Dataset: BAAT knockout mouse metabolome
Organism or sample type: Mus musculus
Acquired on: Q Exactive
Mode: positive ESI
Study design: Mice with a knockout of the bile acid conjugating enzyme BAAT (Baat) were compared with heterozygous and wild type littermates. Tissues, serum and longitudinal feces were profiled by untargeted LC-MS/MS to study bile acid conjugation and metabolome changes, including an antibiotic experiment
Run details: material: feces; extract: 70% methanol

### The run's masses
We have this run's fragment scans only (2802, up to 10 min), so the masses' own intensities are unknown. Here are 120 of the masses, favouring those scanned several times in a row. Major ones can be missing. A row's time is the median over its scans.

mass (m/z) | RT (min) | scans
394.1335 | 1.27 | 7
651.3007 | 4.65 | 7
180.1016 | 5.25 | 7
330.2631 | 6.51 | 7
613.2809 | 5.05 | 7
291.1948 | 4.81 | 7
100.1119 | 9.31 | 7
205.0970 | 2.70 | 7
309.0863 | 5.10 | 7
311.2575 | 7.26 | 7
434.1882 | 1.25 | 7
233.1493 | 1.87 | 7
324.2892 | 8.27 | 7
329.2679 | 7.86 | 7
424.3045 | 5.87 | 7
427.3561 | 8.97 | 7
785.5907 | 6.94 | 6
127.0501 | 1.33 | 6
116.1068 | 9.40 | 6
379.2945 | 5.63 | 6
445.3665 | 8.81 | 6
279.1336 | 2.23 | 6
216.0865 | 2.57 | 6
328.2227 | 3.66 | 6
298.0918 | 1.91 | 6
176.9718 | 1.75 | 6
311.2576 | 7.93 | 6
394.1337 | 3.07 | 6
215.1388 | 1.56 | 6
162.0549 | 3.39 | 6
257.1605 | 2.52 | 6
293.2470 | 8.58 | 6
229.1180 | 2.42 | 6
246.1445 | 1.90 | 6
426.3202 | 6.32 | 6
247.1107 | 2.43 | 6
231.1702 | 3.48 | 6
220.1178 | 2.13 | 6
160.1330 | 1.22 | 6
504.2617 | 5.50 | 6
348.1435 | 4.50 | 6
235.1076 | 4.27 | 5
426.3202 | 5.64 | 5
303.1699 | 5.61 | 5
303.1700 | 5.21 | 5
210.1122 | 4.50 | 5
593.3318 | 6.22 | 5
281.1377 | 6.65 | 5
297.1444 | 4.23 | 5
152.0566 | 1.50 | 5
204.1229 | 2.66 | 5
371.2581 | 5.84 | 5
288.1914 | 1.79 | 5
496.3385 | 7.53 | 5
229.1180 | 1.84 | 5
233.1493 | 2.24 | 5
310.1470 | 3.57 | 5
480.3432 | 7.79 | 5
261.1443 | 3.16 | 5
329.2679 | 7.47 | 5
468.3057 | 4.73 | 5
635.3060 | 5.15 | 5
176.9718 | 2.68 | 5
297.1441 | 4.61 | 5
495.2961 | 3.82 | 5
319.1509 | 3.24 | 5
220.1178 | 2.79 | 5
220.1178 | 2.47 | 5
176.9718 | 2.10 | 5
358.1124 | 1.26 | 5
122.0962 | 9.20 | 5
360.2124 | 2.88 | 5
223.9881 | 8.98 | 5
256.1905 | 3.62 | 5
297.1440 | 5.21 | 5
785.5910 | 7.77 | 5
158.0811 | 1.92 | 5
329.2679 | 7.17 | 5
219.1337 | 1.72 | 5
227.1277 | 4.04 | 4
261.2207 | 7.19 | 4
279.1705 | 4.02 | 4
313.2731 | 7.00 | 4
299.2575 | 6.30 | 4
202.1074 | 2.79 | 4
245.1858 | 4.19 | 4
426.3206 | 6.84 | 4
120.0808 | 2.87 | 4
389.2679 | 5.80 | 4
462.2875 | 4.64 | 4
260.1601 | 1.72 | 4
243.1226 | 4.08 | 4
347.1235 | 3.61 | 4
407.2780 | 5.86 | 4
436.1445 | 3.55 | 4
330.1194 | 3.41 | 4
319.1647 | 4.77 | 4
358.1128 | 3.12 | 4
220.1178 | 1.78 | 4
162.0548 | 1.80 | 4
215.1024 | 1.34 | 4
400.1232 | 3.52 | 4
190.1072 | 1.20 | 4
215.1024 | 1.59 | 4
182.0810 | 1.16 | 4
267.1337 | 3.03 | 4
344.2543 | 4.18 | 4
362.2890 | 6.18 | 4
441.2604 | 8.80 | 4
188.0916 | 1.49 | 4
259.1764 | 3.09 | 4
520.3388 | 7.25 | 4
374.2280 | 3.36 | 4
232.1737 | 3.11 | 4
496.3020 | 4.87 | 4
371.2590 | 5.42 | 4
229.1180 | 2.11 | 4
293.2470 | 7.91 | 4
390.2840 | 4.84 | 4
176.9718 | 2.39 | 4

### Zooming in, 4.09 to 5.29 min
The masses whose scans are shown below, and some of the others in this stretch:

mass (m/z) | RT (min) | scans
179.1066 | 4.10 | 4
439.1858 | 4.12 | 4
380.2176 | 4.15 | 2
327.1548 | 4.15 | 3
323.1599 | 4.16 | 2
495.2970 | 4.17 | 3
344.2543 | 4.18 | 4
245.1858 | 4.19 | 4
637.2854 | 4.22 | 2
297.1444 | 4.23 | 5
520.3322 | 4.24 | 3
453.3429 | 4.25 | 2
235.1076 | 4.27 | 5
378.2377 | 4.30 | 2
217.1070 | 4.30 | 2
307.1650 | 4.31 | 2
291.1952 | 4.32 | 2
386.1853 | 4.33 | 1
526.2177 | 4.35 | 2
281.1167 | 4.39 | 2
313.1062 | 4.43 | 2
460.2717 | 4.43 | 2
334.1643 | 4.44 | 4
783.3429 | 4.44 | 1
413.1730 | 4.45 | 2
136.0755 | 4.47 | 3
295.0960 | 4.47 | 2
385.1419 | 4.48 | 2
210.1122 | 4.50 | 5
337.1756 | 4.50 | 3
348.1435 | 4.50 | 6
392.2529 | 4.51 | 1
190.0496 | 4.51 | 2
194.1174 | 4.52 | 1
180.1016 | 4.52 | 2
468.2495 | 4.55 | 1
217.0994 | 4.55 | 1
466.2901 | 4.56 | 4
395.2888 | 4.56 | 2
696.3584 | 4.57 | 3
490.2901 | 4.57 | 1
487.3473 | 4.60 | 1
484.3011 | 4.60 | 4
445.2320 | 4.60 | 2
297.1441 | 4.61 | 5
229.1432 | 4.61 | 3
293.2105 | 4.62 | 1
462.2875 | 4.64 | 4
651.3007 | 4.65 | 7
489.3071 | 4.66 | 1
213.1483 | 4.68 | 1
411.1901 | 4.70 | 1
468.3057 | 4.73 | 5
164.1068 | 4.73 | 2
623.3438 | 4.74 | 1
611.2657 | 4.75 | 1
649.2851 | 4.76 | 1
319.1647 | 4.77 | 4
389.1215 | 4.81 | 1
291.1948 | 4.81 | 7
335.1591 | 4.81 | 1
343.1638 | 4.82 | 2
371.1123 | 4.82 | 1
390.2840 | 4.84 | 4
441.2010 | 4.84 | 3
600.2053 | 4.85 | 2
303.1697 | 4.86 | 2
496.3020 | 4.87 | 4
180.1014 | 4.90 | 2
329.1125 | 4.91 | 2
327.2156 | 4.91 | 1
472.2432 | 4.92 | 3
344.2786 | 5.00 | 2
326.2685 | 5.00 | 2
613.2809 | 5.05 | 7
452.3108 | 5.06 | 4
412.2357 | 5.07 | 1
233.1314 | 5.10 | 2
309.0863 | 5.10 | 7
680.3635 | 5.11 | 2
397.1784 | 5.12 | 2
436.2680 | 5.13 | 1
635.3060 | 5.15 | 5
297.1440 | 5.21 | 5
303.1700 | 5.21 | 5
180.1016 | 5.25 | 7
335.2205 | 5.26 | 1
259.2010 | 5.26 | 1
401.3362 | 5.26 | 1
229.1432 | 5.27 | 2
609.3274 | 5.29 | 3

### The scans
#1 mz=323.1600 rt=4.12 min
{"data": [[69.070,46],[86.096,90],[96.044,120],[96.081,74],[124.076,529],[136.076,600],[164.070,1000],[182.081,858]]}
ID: Best ion formula, uncertain: C16H23N2O5+. Another ion of the same compound would help confirm this. Confidence 0.56.
Peak formulas, by exact mass: 69.070: C5H9+; 86.096: C5H12N+; 96.044: C5H6NO+; 96.081: C6H10N+; 124.076: C7H10NO+; 136.076: C8H10NO+; 164.070: C9H10NO2+; 182.081: C9H12NO3+

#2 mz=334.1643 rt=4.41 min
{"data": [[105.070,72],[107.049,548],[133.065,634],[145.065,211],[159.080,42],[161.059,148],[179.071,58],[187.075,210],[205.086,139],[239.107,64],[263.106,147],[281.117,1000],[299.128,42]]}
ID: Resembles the [M+NH4]+ spectrum of Enterolactone (O=C1OCC(Cc2cccc(O)c2)C1Cc1cccc(O)c1, m/z 316.1543); the precursor differs by +H2O. 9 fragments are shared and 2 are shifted. That gives C18H24NO5+. The scaffold is a hypothesis.
Peak formulas, by exact mass: 105.070: C8H9+; 107.049: C7H7O+; 133.065: C9H9O+; 145.065: C10H9O+; 159.080: C11H11O+; 161.059: C10H9O2+; 179.071: C10H11O3+; 187.075: C12H11O2+; 205.086: C12H13O3+; 263.106: C18H15O2+; 281.117: C18H17O3+; 299.128: C18H19O4+

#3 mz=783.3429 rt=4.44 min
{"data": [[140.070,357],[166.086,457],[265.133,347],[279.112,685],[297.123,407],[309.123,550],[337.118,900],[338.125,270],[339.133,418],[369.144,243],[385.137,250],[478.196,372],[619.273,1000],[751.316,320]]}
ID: Best ion formula, uncertain: C39H51N4O13+. Confidence 0.69.
Peak formulas, by exact mass: 140.070: C7H10NO2+; 166.086: C9H12NO2+; 265.133: C17H17N2O+; 279.112: C17H15N2O2+; 297.123: C17H17N2O3+; 309.123: C18H17N2O3+; 337.118: C19H17N2O4+; 338.125: C19H18N2O4+•; 339.133: C19H19N2O4+; 369.144: C20H21N2O5+; 385.137: C20H21N2O6+; 478.196: C26H28N3O6+; 751.316: C38H47N4O12+

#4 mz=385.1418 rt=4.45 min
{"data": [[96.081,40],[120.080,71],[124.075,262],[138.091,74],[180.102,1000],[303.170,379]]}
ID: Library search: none. Candidate ion formulas, none certain: C17H25N2O6S+ 0.62. The first would be C17H24N2O6S as [M+H]+. Under C17H25N2O6S+: fragment formulas: 303.170 C17H23N2O3+, 180.102 C10H14NO2+, 138.091 C8H12NO+, 124.075 C7H10NO+, 120.080 C8H10N+, 96.081 C6H10N+.

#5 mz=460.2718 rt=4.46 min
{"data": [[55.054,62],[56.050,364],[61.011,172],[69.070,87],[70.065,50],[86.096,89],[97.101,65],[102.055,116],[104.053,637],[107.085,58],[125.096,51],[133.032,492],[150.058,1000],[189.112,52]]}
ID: Likely formula C23H41NO6S ([M+H]+, ion C23H42NO6S+). Confidence 0.72. Likely class: Carboxylic acids and derivatives.
Peak formulas, by exact mass: 55.054: C4H7+; 56.050: C3H6N+; 61.011: C2H5S+; 69.070: C5H9+; 70.065: C4H8N+; 86.096: C5H12N+; 97.101: C7H13+; 102.055: C4H8NO2+; 104.053: C4H10NS+; 107.085: C8H11+; 125.096: C8H13O+; 133.032: C5H9O2S+; 150.058: C5H12NO2S+; 189.112: C9H17O4+

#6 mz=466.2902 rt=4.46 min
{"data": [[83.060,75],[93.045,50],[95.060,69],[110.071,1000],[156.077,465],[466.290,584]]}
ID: Best ion formula, uncertain: C24H40N3O6+. Confidence 0.64. Likely class: Carboxylic acids and derivatives.
Peak formulas, by exact mass: 83.060: C4H7N2+; 93.045: C5H5N2+; 95.060: C5H7N2+; 110.071: C5H8N3+; 156.077: C6H10N3O2+; 466.290: C24H40N3O6+ (precursor)

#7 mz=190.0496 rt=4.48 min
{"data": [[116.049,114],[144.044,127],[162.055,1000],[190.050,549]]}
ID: Likely Kynurenic acid, O=C(O)c1cc(=O)c2ccccc2[nH]1 (C10H7NO3, [M+H]+). Confidence 0.79. Likely class: Quinolines and derivatives.
Candidates for C10H7NO3 [M+H]+, with the chance of each: Kynurenic acid, O=C(O)c1cc(=O)c2ccccc2[nH]1: 79%; 8-hydroxy-2-quinolinecarboxylic acid, O=C(O)c1ccc2cccc(O)c2n1: 5%; something else: 16%
Peak formulas, by exact mass: 116.049: C8H6N+; 144.044: C9H6NO+; 162.055: C9H8NO2+; 190.050: C10H8NO3+ (precursor)

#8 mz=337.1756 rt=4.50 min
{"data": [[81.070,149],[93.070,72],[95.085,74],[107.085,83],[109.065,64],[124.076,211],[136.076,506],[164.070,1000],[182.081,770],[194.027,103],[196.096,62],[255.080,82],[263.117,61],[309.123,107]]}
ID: Best ion formula, uncertain: C17H25N2O5+. Another ion of the same compound would help confirm this. Confidence 0.90.
Peak formulas, by exact mass: 81.070: C6H9+; 93.070: C7H9+; 95.085: C7H11+; 107.085: C8H11+; 109.065: C7H9O+; 124.076: C7H10NO+; 136.076: C8H10NO+; 164.070: C9H10NO2+; 182.081: C9H12NO3+; 196.096: C10H14NO3+

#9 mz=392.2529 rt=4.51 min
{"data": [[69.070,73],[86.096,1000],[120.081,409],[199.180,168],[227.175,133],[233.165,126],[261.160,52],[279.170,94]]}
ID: Tentatively Leu-Leu-Phe, CC(C)CC(N)C(=O)NC(CC(C)C)C(=O)NC(Cc1ccccc1)C(=O)O or a related isomer (C21H33N3O4, [M+H]+). Confidence 0.52. Likely class: Polypeptides.
Candidates for C21H33N3O4 [M+H]+, with the chance of each: Leu-Leu-Phe, CC(C)CC(N)C(=O)NC(CC(C)C)C(=O)NC(Cc1ccccc1)C(=O)O: 21%; Ile-Leu-Phe, CCC(C)C(N)C(=O)NC(CC(C)C)C(=O)NC(Cc1ccccc1)C(=O)O: 5%; Leu-Ile-Phe, CCC(C)C(NC(=O)C(N)CC(C)C)C(=O)NC(Cc1ccccc1)C(=O)O: 5%; Ile-Ile-Phe, CCC(C)C(N)C(=O)NC(C(=O)NC(Cc1ccccc1)C(=O)O)C(C)CC: 4%; something else: 65%
Peak formulas, by exact mass: 69.070: C5H9+; 86.096: C5H12N+; 120.081: C8H10N+; 199.180: C11H23N2O+; 227.175: C12H23N2O2+; 233.165: C14H21N2O+; 261.160: C15H21N2O2+; 279.170: C15H23N2O3+

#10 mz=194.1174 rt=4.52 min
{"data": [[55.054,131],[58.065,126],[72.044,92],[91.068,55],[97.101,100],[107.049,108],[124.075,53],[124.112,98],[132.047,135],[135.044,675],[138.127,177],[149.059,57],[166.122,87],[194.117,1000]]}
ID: Best ion formula, uncertain: C11H16NO2+. Confidence 0.82.
Peak formulas, by exact mass: 55.054: C4H7+; 58.065: C3H8N+; 72.044: C3H6NO+; 97.101: C7H13+; 107.049: C7H7O+; 124.075: C7H10NO+; 124.112: C8H14N+; 135.044: C8H7O2+; 138.127: C9H16N+; 149.059: C9H9O2+; 166.122: C10H16NO+; 194.117: C11H16NO2+ (precursor)

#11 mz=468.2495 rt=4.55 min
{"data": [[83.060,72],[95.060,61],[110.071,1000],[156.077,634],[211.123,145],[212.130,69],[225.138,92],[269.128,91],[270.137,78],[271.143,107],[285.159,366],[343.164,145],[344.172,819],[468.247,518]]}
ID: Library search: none. Candidate ion formulas, none certain: C26H34N3O5+ 0.10. Fragments with one fitting formula: 156.077 C6H10N3O2+, 110.071 C5H8N3+, 95.060 C5H7N2+, 83.060 C4H7N2+.

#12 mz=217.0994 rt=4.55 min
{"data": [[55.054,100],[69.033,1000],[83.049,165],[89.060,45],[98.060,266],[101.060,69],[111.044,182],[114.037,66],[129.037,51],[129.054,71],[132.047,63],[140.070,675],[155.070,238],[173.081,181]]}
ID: Likely formula C9H16N2O2S ([M+H]+, ion C9H17N2O2S+). Confidence 0.83.
Peak formulas, by exact mass: 55.054: C4H7+; 69.033: C4H5O+; 83.049: C5H7O+; 98.060: C5H8NO+; 101.060: C5H9O2+; 111.044: C6H7O2+; 114.037: C5H8NS+; 129.037: C6H9OS+; 132.047: C5H10NOS+; 140.070: C7H10NO2+

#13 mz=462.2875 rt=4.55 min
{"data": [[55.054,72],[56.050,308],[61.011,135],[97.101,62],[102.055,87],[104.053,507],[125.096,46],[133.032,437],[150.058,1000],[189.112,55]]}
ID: Best ion formula, uncertain: C23H44NO6S+. Confidence 0.72.
Peak formulas, by exact mass: 55.054: C4H7+; 56.050: C3H6N+; 61.011: C2H5S+; 97.101: C7H13+; 102.055: C4H8NO2+; 104.053: C4H10NS+; 125.096: C8H13O+; 133.032: C5H9O2S+; 150.058: C5H12NO2S+; 189.112: C9H17O4+

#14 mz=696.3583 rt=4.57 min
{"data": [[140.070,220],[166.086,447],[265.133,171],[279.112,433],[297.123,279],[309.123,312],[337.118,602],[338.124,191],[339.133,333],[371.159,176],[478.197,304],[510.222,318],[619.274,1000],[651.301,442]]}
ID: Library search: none. No formula scored well. Neutral losses: C2H7N to 651.301. Fragments with one fitting formula: 140.070 C7H10NO2+.

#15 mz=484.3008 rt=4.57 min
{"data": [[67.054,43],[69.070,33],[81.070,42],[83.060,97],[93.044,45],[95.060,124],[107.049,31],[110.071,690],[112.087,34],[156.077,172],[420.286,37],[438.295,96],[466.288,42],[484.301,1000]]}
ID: Likely formula C24H41N3O7 ([M+H]+, ion C24H42N3O7+). Confidence 0.77. Likely class: Carboxylic acids and derivatives. This scan alone may not settle the call.
Peak formulas, by exact mass: 67.054: C5H7+; 69.070: C5H9+; 81.070: C6H9+; 83.060: C4H7N2+; 93.044: C5H5N2+; 95.060: C5H7N2+; 107.049: C7H7O+; 110.071: C5H8N3+; 112.087: C5H10N3+; 156.077: C6H10N3O2+; 420.286: C23H38N3O4+; 438.295: C23H40N3O5+; 484.301: C24H42N3O7+ (precursor)

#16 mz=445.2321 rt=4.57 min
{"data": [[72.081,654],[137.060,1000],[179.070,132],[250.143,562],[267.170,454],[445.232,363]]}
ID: Tentatively JBIR-94, COc1cc(CCC(=O)NCCCCNC(=O)CCc2ccc(O)c(OC)c2)ccc1O (C24H32N2O6, [M+H]+). Confidence 0.69. Likely class: Phenols.
Candidates for C24H32N2O6 [M+H]+, with the chance of each: JBIR-94, COc1cc(CCC(=O)NCCCCNC(=O)CCc2ccc(O)c(OC)c2)ccc1O: 69%; something else: 31%
Peak formulas, by exact mass: 72.081: C4H10N+; 137.060: C8H9O2+; 179.070: C10H11O3+; 250.143: C14H20NO3+; 267.170: C14H23N2O3+; 445.232: C24H33N2O6+ (precursor)

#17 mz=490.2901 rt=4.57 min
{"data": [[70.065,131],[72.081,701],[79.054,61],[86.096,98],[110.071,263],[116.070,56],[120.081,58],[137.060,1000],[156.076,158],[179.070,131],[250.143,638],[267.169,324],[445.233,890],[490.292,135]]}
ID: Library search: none. Candidate ion formulas, none certain: C26H40N3O6+ 0.58. Under C26H40N3O6+: fragments: 445.233 C24H33N2O6+, 267.169 C14H23N2O3+, 250.143 C14H20NO3+, 179.070 C10H11O3+, 156.076 C6H10N3O2+, 137.060 C8H9O2+, 120.081 C8H10N+, 116.070 C5H10NO2+, 110.071 C5H8N3+, 86.096 C5H12N+, 79.054 C6H7+, 72.081 C4H10N+, 70.065 C4H8N+. Neutral losses: C2H7N to 445.233.

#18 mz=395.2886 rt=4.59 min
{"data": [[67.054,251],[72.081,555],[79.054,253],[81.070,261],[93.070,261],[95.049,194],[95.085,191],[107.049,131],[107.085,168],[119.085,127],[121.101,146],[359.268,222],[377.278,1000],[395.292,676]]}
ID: Best ion formula, uncertain: C22H39N2O4+. This scan alone may not settle the call. Confidence 0.80.
Peak formulas, by exact mass: 67.054: C5H7+; 72.081: C4H10N+; 79.054: C6H7+; 81.070: C6H9+; 93.070: C7H9+; 95.049: C6H7O+; 95.085: C7H11+; 107.049: C7H7O+; 107.085: C8H11+; 119.085: C9H11+; 121.101: C9H13+; 359.268: C22H35N2O2+; 377.278: C22H37N2O3+; 395.292: C22H39N2O4+ (precursor)

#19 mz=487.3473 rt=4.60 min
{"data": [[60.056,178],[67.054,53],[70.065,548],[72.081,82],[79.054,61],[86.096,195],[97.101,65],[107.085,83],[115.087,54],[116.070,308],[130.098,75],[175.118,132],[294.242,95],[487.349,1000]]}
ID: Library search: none. Candidate ion formulas, none certain: C24H47N4O6+ 0.10. Fragments with one fitting formula: 130.098 C5H12N3O+, 116.070 C5H10NO2+, 115.087 C5H11N2O+, 107.085 C8H11+, 97.101 C7H13+, 86.096 C5H12N+, 79.054 C6H7+, 72.081 C4H10N+, 70.065 C4H8N+, 67.054 C5H7+.

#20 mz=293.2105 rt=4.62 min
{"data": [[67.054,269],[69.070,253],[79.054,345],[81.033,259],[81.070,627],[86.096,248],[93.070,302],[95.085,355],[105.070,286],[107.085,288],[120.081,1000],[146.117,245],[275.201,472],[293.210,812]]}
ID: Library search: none. No formula scored well. Neutral losses: H2O to 275.201. Fragments with one fitting formula: 107.085 C8H11+, 105.070 C8H9+, 95.085 C7H11+, 93.070 C7H9+, 86.096 C5H12N+, 81.070 C6H9+, 81.033 C5H5O+, 79.054 C6H7+, 69.070 C5H9+, 67.054 C5H7+.

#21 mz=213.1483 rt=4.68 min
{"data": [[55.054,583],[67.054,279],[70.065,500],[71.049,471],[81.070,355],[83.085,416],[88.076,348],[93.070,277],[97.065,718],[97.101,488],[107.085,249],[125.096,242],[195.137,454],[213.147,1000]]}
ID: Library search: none. No formula scored well. Neutral losses: H2O to 195.137. Fragments with one fitting formula: 125.096 C8H13O+, 107.085 C8H11+, 97.101 C7H13+, 97.065 C6H9O+, 93.070 C7H9+, 83.085 C6H11+, 81.070 C6H9+, 71.049 C4H7O+, 67.054 C5H7+, 55.054 C4H7+.

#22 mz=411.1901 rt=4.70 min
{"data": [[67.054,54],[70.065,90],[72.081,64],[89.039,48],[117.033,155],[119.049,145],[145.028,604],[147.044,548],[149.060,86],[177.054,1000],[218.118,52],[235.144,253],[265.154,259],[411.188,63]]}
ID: Likely COc1cc(C=CC(=O)NCCCCNC(=O)C=Cc2ccc(O)cc2)ccc1O (C23H26N2O5, [M+H]+). Confidence 0.72. Likely class: Cinnamic acids and derivatives.
Candidates for C23H26N2O5 [M+H]+, with the chance of each: COc1cc(C=CC(=O)NCCCCNC(=O)C=Cc2ccc(O)cc2)ccc1O: 72%; Coumaroyl feruloylputrescine, COc1cc(C=CC(=O)N(CCCCN)C(=O)C=Cc2ccc(O)cc2)ccc1O: 4%; something else: 24%
Peak formulas, by exact mass: 67.054: C5H7+; 70.065: C4H8N+; 72.081: C4H10N+; 89.039: C7H5+; 117.033: C8H5O+; 119.049: C8H7O+ from *C=Cc1ccc(O)cc1; 145.028: C9H5O2+; 147.044: C9H7O2+ coumaroyl acylium; 149.060: C9H9O2+; 177.054: C10H9O3+ feruloyl acylium; 218.118: C13H16NO2+ from *CCCCNC(=O)C=Cc1ccc(O)cc1; 235.144: C13H19N2O2+ from *NCCCCNC(=O)C=Cc1ccc(O)cc1; 265.154: C14H21N2O3+; 411.188: C23H27N2O5+ (precursor)

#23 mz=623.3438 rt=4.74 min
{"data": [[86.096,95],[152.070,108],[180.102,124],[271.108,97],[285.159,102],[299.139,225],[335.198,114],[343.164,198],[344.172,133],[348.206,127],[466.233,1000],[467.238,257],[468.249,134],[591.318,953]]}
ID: Best ion formula, uncertain: C34H47N4O7+. Confidence 0.72.
Peak formulas, by exact mass: 86.096: C5H12N+; 152.070: C8H10NO2+; 180.102: C10H14NO2+; 271.108: C15H15N2O3+; 285.159: C17H21N2O2+; 299.139: C17H19N2O3+; 335.198: C21H25N3O+•; 343.164: C19H23N2O4+; 344.172: C19H24N2O4+•; 348.206: C22H26N3O+; 466.233: C26H32N3O5+; 468.249: C26H34N3O5+; 591.318: C33H43N4O6+

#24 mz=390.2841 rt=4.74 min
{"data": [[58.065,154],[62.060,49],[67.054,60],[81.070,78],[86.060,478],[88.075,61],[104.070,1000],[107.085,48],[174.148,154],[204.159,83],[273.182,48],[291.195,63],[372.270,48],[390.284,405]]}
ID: Best ion formula, uncertain: C20H40NO6+. This scan alone may not settle the call. Confidence 0.88.
Peak formulas, by exact mass: 58.065: C3H8N+; 62.060: C2H8NO+; 67.054: C5H7+; 81.070: C6H9+; 86.060: C4H8NO+; 88.075: C4H10NO+; 104.070: C4H10NO2+; 107.085: C8H11+; 174.148: C9H20NO2+; 204.159: C10H22NO3+; 291.195: C18H27O3+; 390.284: C20H40NO6+ (precursor)

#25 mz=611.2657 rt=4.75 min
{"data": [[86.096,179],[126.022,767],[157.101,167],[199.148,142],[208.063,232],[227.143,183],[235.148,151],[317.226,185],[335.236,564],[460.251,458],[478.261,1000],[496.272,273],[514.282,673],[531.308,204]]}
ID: Likely formula C26H43NO10S2 ([M+NH4]+, ion C26H47N2O10S2+). Confidence 0.83.
Candidates for C26H43NO10S2 [M+NH4]+, with the chance of each: CC(CCC(=O)NCCS(=O)(=O)O)C1CCC2C3C(=O)CC4CC(OS(=O)(=O)O)CCC4(C)C3CC(O)C12C (in silico): 6%; CC(CCC(=O)NCCS(=O)(=O)O)C1CCC2C3C(OS(=O)(=O)O)CC4CC(=O)CCC4(C)C3CC(O)C12C (in silico): 4%; something else: 90%
Peak formulas, by exact mass: 86.096: C5H12N+; 126.022: C2H8NO3S+; 157.101: C12H13+; 199.148: C15H19+; 208.063: C7H14NO4S+; 227.143: C16H19O+; 514.282: C26H44NO7S+; 531.308: C26H47N2O7S+

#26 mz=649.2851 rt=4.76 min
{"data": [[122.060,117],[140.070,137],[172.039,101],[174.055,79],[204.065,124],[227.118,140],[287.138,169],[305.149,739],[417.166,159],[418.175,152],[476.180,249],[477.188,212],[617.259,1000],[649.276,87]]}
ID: Likely formula C34H40N4O9 ([M+H]+, ion C34H41N4O9+). Confidence 0.71.
Peak formulas, by exact mass: 122.060: C7H8NO+; 140.070: C7H10NO2+; 172.039: C10H6NO2+; 174.055: C10H8NO2+; 204.065: C11H10NO3+; 227.118: C14H15N2O+; 287.138: C16H19N2O3+; 305.149: C16H21N2O4+; 417.166: C21H25N2O7+; 418.175: C24H24N3O4+; 476.180: C26H26N3O6+; 617.259: C33H37N4O8+

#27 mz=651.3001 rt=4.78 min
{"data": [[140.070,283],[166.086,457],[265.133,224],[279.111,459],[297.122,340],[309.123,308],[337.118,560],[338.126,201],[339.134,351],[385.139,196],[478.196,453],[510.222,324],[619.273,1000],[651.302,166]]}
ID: Likely formula C34H42N4O9 ([M+H]+, ion C34H43N4O9+). Confidence 0.80. Likely class: Tetrapyrroles and derivatives.
Candidates for C34H42N4O9 [M+H]+, with the chance of each: COC(=O)C1C(=O)c2c([nH]c(CC3NC(=O)C(C)=C3CCO)c2C)C1c1[nH]c(CC2NC(=O)C(CCO)=C2C)c(C)c1CCC(=O)O (in silico): 6%; COC(=O)C1C(=O)c2c([nH]c(Cc3[nH]c(C=O)c(C)c3CCO)c2C)C1c1[nH]c(CC2NC(=O)C(CO)C2C)c(C)c1CCC(=O)O (in silico): 4%; something else: 90%
Peak formulas, by exact mass: 140.070: C7H10NO2+; 166.086: C9H12NO2+; 265.133: C17H17N2O+; 279.111: C17H15N2O2+; 297.122: C17H17N2O3+; 309.123: C18H17N2O3+; 337.118: C19H17N2O4+; 338.126: C19H18N2O4+•; 339.134: C19H19N2O4+; 385.139: C20H21N2O6+; 478.196: C26H28N3O6+; 510.222: C27H32N3O7+; 619.273: C33H39N4O8+; 651.302: C34H43N4O9+ (precursor)

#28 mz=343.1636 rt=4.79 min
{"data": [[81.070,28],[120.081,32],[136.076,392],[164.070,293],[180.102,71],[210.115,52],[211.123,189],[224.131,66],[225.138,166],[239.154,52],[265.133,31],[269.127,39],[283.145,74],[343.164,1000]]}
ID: Best ion formula, uncertain: C19H23N2O4+. May be an in-source fragment. Confidence 0.88.
Peak formulas, by exact mass: 81.070: C6H9+; 120.081: C8H10N+; 136.076: C8H10NO+; 164.070: C9H10NO2+; 180.102: C10H14NO2+; 210.115: C14H14N2+•; 211.123: C14H15N2+; 224.131: C15H16N2+•; 225.138: C15H17N2+; 239.154: C16H19N2+; 265.133: C17H17N2O+; 269.127: C16H17N2O2+; 283.145: C17H19N2O2+; 343.164: C19H23N2O4+ (precursor)

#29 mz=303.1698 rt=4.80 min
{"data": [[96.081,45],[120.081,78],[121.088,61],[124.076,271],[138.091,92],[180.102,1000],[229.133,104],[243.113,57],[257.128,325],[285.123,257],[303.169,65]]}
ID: Best ion formula, uncertain: C17H23N2O3+. Confidence 0.75.
Peak formulas, by exact mass: 96.081: C6H10N+; 120.081: C8H10N+; 124.076: C7H10NO+; 138.091: C8H12NO+; 180.102: C10H14NO2+; 229.133: C14H17N2O+; 243.113: C14H15N2O2+; 257.128: C15H17N2O2+; 303.169: C17H23N2O3+ (precursor)

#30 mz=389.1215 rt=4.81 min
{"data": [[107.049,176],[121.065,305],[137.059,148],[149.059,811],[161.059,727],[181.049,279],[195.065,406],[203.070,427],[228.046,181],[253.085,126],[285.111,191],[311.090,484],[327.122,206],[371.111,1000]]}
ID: Likely formula C20H20O8 ([M+H]+, ion C20H21O8+). This scan alone may not settle the call. Confidence 0.86.
Peak formulas, by exact mass: 107.049: C7H7O+; 121.065: C8H9O+; 137.059: C8H9O2+; 149.059: C9H9O2+; 161.059: C10H9O2+; 181.049: C9H9O4+; 195.065: C10H11O4+; 203.070: C12H11O3+; 253.085: C16H13O3+; 311.090: C18H15O5+; 327.122: C19H19O5+; 371.111: C20H19O7+

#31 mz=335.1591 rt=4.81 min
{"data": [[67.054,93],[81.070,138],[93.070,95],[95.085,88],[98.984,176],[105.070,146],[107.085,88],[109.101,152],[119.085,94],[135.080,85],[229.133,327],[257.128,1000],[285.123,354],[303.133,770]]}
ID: Likely formula C17H22N2O5 ([M+H]+, ion C17H23N2O5+). Confidence 0.83.
Peak formulas, by exact mass: 67.054: C5H7+; 81.070: C6H9+; 93.070: C7H9+; 95.085: C7H11+; 105.070: C8H9+; 107.085: C8H11+; 109.101: C8H13+; 119.085: C9H11+; 135.080: C9H11O+; 229.133: C14H17N2O+; 257.128: C15H17N2O2+; 285.123: C16H17N2O3+; 303.133: C16H19N2O4+

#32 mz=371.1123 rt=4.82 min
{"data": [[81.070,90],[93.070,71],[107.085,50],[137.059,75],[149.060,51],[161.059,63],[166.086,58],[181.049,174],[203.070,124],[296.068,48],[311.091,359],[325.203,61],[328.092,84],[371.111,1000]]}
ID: Comes out with scan 30, and together they fit one molecule, C20H20O8, as [M+H]+ there and [M+H-H2O]+ here. That would make the ion C20H19O7+.
Candidates for C20H20O8 [M+H-H2O]+, with the chance of each: COc1cc2c(c(O)c1C)C(=O)C1(O)c3cccc(OC)c3OC(OC)C1O2: 15%; something else: 85%
Peak formulas, by exact mass: 81.070: C6H9+; 93.070: C7H9+; 107.085: C8H11+; 137.059: C8H9O2+; 149.060: C9H9O2+; 161.059: C10H9O2+; 181.049: C9H9O4+; 203.070: C12H11O3+; 296.068: C17H12O5+•; 311.091: C18H15O5+; 371.111: C20H19O7+ (precursor)

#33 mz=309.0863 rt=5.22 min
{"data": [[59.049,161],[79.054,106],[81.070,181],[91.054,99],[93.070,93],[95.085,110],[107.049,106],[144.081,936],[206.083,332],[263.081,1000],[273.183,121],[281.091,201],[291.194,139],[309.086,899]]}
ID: Likely formula C17H12N2O4 ([M+H]+, ion C17H13N2O4+). Confidence 0.83.
Candidates for C17H12N2O4 [M+H]+, with the chance of each: Flazin, O=C(O)c1cc2c([nH]c3ccccc32)c(-c2ccc(CO)o2)n1: 38%; O=C(O)c1cccc2[nH]c(C=Cc3ccc4c(c3)OOC4)nc12: 16%; Cc1cc2c(o1)c(-c1ccc(C(=O)O)o1)nn2-c1ccccc1: 8%; O=C(O)c1ccc2c(=O)n3c(c(O)c2n1)-c1ccccc1CC3: 3%; something else: 35%
Peak formulas, by exact mass: 79.054: C6H7+; 91.054: C7H7+; 107.049: C7H7O+; 206.083: C14H10N2+•; 263.081: C16H11N2O2+; 281.091: C16H13N2O3+; 309.086: C17H13N2O4+ (precursor)

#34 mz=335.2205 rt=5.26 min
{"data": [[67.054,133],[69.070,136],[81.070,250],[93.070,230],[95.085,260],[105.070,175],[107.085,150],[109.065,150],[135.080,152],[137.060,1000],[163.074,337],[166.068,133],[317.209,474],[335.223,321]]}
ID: Ion formula C20H31O4+; adduct and structure open. Confidence 0.99.
Candidates for C20H30O4 [M+H]+, with the chance of each: Cc1c(O)cc(CCCCCCCC=CCCCC(=O)O)cc1O (in silico): 11%; something else: 89%
Peak formulas, by exact mass: 67.054: C5H7+; 69.070: C5H9+; 81.070: C6H9+; 93.070: C7H9+; 95.085: C7H11+; 105.070: C8H9+; 107.085: C8H11+; 109.065: C7H9O+; 135.080: C9H11O+; 137.060: C8H9O2+; 163.074: C10H11O2+; 335.223: C20H31O4+ (precursor)

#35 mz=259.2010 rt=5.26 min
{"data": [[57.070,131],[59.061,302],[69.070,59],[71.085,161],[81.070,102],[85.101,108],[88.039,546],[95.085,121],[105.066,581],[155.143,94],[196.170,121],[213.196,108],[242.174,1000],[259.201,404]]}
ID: Level 3: related to the [M+H]+ ion of Asn-C10:0, CCCCCCCCCC(=O)NC(CC(N)=O)C(=O)O, with -CO (-27.9949 Da). 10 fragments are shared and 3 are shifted. Likely C13H26N2O3, observed as [M+H]+. The scaffold is a hypothesis.
Peak formulas, by exact mass: 57.070: C4H9+; 59.061: C2H7N2+; 69.070: C5H9+; 71.085: C5H11+; 81.070: C6H9+; 85.101: C6H13+; 88.039: C3H6NO2+; 95.085: C7H11+; 105.066: C3H9N2O2+; 155.143: C10H19O+; 242.174: C13H24NO3+; 259.201: C13H27N2O3+ (precursor)

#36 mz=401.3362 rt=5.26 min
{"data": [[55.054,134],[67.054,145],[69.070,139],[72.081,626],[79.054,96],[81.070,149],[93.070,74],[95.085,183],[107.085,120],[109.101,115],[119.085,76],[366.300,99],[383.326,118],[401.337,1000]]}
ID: Likely formula C22H44N2O4 ([M+H]+, ion C22H45N2O4+). Confidence 0.86.
Peak formulas, by exact mass: 55.054: C4H7+; 67.054: C5H7+; 69.070: C5H9+; 72.081: C4H10N+; 79.054: C6H7+; 81.070: C6H9+; 93.070: C7H9+; 95.085: C7H11+; 107.085: C8H11+; 109.101: C8H13+; 119.085: C9H11+; 366.300: C22H40NO3+; 383.326: C22H43N2O3+; 401.337: C22H45N2O4+ (precursor)

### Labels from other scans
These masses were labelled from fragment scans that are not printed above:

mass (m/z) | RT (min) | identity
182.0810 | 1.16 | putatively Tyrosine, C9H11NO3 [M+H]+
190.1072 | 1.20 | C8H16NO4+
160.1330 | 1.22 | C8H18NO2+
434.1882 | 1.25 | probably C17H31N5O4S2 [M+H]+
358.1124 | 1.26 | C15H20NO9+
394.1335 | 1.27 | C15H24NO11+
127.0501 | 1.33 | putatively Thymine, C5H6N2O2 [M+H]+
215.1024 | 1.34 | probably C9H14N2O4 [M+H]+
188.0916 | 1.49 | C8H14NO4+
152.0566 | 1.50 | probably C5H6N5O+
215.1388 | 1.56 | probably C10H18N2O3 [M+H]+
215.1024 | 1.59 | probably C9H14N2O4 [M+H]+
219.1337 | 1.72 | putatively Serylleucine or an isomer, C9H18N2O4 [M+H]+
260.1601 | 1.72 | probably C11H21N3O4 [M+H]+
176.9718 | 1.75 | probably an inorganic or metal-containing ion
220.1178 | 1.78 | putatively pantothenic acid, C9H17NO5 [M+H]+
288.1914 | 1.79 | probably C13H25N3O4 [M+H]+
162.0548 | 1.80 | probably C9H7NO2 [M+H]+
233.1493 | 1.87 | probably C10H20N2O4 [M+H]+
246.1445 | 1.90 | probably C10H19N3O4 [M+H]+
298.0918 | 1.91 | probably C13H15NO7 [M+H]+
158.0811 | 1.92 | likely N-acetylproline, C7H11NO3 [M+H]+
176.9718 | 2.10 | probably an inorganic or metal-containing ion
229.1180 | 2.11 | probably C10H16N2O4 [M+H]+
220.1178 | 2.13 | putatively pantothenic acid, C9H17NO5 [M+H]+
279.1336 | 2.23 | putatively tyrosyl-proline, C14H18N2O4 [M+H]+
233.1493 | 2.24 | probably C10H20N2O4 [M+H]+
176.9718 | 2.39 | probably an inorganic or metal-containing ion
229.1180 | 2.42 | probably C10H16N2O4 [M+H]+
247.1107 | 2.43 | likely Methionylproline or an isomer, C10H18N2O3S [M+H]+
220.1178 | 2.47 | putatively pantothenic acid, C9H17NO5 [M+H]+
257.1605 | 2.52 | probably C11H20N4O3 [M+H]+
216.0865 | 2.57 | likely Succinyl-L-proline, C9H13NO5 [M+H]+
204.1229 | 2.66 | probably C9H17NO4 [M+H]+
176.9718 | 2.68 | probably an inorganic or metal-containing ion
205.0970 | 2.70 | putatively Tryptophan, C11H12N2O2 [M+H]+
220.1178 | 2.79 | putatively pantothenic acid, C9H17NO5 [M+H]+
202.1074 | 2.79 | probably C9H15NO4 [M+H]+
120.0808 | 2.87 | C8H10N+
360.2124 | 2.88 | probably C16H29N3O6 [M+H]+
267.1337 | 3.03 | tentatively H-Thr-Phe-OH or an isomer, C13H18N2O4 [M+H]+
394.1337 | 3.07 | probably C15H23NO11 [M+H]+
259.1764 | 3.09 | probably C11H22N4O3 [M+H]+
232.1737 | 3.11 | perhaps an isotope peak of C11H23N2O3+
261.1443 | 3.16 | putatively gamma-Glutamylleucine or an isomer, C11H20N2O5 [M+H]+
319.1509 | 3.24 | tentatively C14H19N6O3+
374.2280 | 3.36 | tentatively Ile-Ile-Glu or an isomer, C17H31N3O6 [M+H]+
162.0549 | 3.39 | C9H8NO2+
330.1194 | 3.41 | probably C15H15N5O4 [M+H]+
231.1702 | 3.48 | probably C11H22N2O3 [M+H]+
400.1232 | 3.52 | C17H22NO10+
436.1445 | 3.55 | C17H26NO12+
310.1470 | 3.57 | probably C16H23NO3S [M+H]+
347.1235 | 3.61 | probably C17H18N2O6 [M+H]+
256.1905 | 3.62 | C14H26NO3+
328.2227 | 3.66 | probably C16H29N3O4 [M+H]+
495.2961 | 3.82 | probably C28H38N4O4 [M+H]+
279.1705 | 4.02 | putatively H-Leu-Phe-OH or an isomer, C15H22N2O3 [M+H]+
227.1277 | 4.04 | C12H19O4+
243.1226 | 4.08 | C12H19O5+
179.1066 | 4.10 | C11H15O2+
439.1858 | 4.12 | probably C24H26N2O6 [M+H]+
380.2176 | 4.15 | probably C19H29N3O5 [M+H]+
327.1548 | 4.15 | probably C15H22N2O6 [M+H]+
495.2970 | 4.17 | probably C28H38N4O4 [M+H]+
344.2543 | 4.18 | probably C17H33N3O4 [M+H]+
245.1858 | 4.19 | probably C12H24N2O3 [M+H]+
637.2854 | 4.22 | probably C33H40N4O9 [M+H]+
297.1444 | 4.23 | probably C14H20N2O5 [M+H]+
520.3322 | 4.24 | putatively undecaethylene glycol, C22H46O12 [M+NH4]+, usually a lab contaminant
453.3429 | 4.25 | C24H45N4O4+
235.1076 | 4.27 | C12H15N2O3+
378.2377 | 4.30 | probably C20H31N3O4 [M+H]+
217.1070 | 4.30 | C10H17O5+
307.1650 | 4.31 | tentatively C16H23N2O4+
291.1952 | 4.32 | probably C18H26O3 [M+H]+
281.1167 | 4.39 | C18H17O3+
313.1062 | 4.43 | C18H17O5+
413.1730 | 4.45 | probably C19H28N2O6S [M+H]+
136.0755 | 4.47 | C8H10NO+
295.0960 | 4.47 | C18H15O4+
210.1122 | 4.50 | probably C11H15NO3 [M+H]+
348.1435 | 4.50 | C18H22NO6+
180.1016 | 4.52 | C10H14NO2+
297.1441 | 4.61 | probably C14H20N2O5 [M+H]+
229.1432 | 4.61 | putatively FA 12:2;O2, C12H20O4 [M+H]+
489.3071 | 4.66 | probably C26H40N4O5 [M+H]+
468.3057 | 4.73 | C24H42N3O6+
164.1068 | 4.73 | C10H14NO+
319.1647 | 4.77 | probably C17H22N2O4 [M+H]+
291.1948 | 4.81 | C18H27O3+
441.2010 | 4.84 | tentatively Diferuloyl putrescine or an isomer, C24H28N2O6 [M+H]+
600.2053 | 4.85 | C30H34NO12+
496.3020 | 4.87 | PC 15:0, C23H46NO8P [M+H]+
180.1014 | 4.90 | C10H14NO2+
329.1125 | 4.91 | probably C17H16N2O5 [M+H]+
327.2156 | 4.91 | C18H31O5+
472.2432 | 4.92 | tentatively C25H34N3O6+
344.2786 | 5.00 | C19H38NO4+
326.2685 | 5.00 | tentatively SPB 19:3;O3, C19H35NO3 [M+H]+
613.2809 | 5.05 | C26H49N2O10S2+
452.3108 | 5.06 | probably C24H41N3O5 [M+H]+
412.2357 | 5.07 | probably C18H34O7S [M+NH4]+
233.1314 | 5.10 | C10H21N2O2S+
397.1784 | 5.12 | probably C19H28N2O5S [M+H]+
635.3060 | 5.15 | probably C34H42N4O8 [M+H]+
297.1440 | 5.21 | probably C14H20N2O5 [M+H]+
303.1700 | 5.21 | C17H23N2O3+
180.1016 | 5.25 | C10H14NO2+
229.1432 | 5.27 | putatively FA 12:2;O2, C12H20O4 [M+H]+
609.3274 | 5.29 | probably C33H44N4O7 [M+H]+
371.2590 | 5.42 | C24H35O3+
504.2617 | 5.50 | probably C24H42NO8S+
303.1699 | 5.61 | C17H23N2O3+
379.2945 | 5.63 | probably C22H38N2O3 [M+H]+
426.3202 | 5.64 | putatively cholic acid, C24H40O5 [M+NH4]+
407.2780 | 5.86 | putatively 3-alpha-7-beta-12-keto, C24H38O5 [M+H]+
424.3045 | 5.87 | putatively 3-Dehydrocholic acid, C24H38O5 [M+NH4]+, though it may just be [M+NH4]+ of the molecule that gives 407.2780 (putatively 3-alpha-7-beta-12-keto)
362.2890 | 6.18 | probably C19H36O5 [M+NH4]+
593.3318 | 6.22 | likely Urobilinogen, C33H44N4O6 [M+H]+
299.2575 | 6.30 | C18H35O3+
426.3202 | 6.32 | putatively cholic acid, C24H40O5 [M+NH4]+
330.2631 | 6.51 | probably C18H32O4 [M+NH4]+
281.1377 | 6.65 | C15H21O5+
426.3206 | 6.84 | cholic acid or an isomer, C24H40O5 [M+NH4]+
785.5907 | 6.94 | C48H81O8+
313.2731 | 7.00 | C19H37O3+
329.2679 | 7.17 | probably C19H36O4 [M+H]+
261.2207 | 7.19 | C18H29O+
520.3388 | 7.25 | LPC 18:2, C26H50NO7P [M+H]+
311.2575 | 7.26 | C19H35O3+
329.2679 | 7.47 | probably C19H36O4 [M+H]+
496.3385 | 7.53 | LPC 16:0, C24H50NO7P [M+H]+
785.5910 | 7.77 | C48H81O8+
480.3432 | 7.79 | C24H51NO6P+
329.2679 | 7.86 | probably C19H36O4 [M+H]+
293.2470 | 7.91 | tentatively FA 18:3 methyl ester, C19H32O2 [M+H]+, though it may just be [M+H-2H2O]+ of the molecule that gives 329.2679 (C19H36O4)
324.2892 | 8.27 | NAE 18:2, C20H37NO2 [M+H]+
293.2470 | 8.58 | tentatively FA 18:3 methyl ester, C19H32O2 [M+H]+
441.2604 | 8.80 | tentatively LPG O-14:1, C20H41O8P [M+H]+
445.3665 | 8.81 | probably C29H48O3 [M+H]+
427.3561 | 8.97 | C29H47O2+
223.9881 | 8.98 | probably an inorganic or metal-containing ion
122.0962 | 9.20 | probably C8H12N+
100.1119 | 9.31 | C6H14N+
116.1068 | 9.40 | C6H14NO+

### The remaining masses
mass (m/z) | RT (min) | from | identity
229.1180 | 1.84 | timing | probably [M+H-NH3]+ of the molecule that gives 246.1445 (C10H19N3O4)
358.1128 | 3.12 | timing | probably [M+H-2H2O]+ of the molecule that gives 394.1337 (C15H23NO11)
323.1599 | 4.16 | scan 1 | tentatively C16H23N2O5+
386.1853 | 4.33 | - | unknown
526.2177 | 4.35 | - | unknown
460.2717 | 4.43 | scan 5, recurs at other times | probably C23H41NO6S [M+H]+ (perhaps background, or a peak's tail)
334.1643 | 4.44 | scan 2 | C18H24NO5+
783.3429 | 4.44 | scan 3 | tentatively C39H51N4O13+
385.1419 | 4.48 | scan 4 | unknown
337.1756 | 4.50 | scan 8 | tentatively C17H25N2O5+
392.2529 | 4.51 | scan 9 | tentatively Leu-Leu-Phe or an isomer, C21H33N3O4 [M+H]+
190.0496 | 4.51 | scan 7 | likely Kynurenic acid, C10H7NO3 [M+H]+
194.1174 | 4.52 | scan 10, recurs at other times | tentatively C11H16NO2+ (perhaps background, or a peak's tail)
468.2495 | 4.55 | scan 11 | unknown
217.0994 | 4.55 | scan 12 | probably C9H16N2O2S [M+H]+
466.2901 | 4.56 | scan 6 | tentatively C24H40N3O6+
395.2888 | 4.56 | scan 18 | tentatively C22H39N2O4+
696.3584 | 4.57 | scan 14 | unknown
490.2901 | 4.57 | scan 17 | unknown
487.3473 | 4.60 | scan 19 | unknown
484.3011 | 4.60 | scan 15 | probably C24H41N3O7 [M+H]+
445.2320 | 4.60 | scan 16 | tentatively JBIR-94, C24H32N2O6 [M+H]+
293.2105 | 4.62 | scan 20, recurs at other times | unknown (perhaps background, or a peak's tail)
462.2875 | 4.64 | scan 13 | tentatively C23H44NO6S+
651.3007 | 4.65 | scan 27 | probably C34H42N4O9 [M+H]+
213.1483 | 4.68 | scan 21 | unknown
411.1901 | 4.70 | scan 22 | likely COc1cc(C=CC(=O)NCCCCNC(=O)C=Cc2ccc(O)cc2)ccc1O, C23H26N2O5 [M+H]+
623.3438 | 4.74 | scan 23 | tentatively C34H47N4O7+
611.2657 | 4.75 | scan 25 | probably C26H43NO10S2 [M+NH4]+
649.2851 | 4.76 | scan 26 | probably C34H40N4O9 [M+H]+
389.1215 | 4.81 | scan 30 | probably C20H20O8 [M+H]+
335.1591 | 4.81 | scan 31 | probably C17H22N2O5 [M+H]+
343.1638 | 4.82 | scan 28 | tentatively C19H23N2O4+
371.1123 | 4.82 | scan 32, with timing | probably [M+H-H2O]+ of the molecule that gives 389.1215 (C20H20O8)
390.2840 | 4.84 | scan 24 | tentatively C20H40NO6+
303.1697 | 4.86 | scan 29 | tentatively C17H23N2O3+
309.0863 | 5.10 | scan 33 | probably C17H12N2O4 [M+H]+
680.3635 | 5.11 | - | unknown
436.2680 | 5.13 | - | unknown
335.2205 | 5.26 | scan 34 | C20H31O4+
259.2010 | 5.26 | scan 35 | probably C13H26N2O3 [M+H]+
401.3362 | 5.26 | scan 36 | probably C22H44N2O4 [M+H]+
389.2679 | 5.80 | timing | probably [M+H-H2O]+ of the molecule that gives 407.2780 (putatively 3-alpha-7-beta-12-keto)
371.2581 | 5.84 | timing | probably [M+H-2H2O]+ of the molecule that gives 407.2780 (putatively 3-alpha-7-beta-12-keto)
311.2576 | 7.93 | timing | probably [M+H-H2O]+ of the molecule that gives 329.2679 (C19H36O4)

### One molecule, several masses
- At 1.90 min, 2 masses probably come from one molecule, C10H19N3O4: 246.1445 [M+H]+ and 229.1180 [M+H-NH3]+.
- At 3.07 min, 2 masses probably come from one molecule, C15H23NO11: 394.1337 [M+H]+ and 358.1128 [M+H-2H2O]+.
- At 4.81 min, 2 masses probably come from one molecule, C20H20O8: 389.1215 [M+H]+ and 371.1123 [M+H-H2O]+.
- At 5.86 min, 3 masses probably come from one molecule, putatively 3-alpha-7-beta-12-keto (C24H38O5): 407.2780 [M+H]+, 389.2679 [M+H-H2O]+ and 371.2581 [M+H-2H2O]+.
- At 7.86 min, 2 masses probably come from one molecule, C19H36O4: 329.2679 [M+H]+ and 311.2576 [M+H-H2O]+.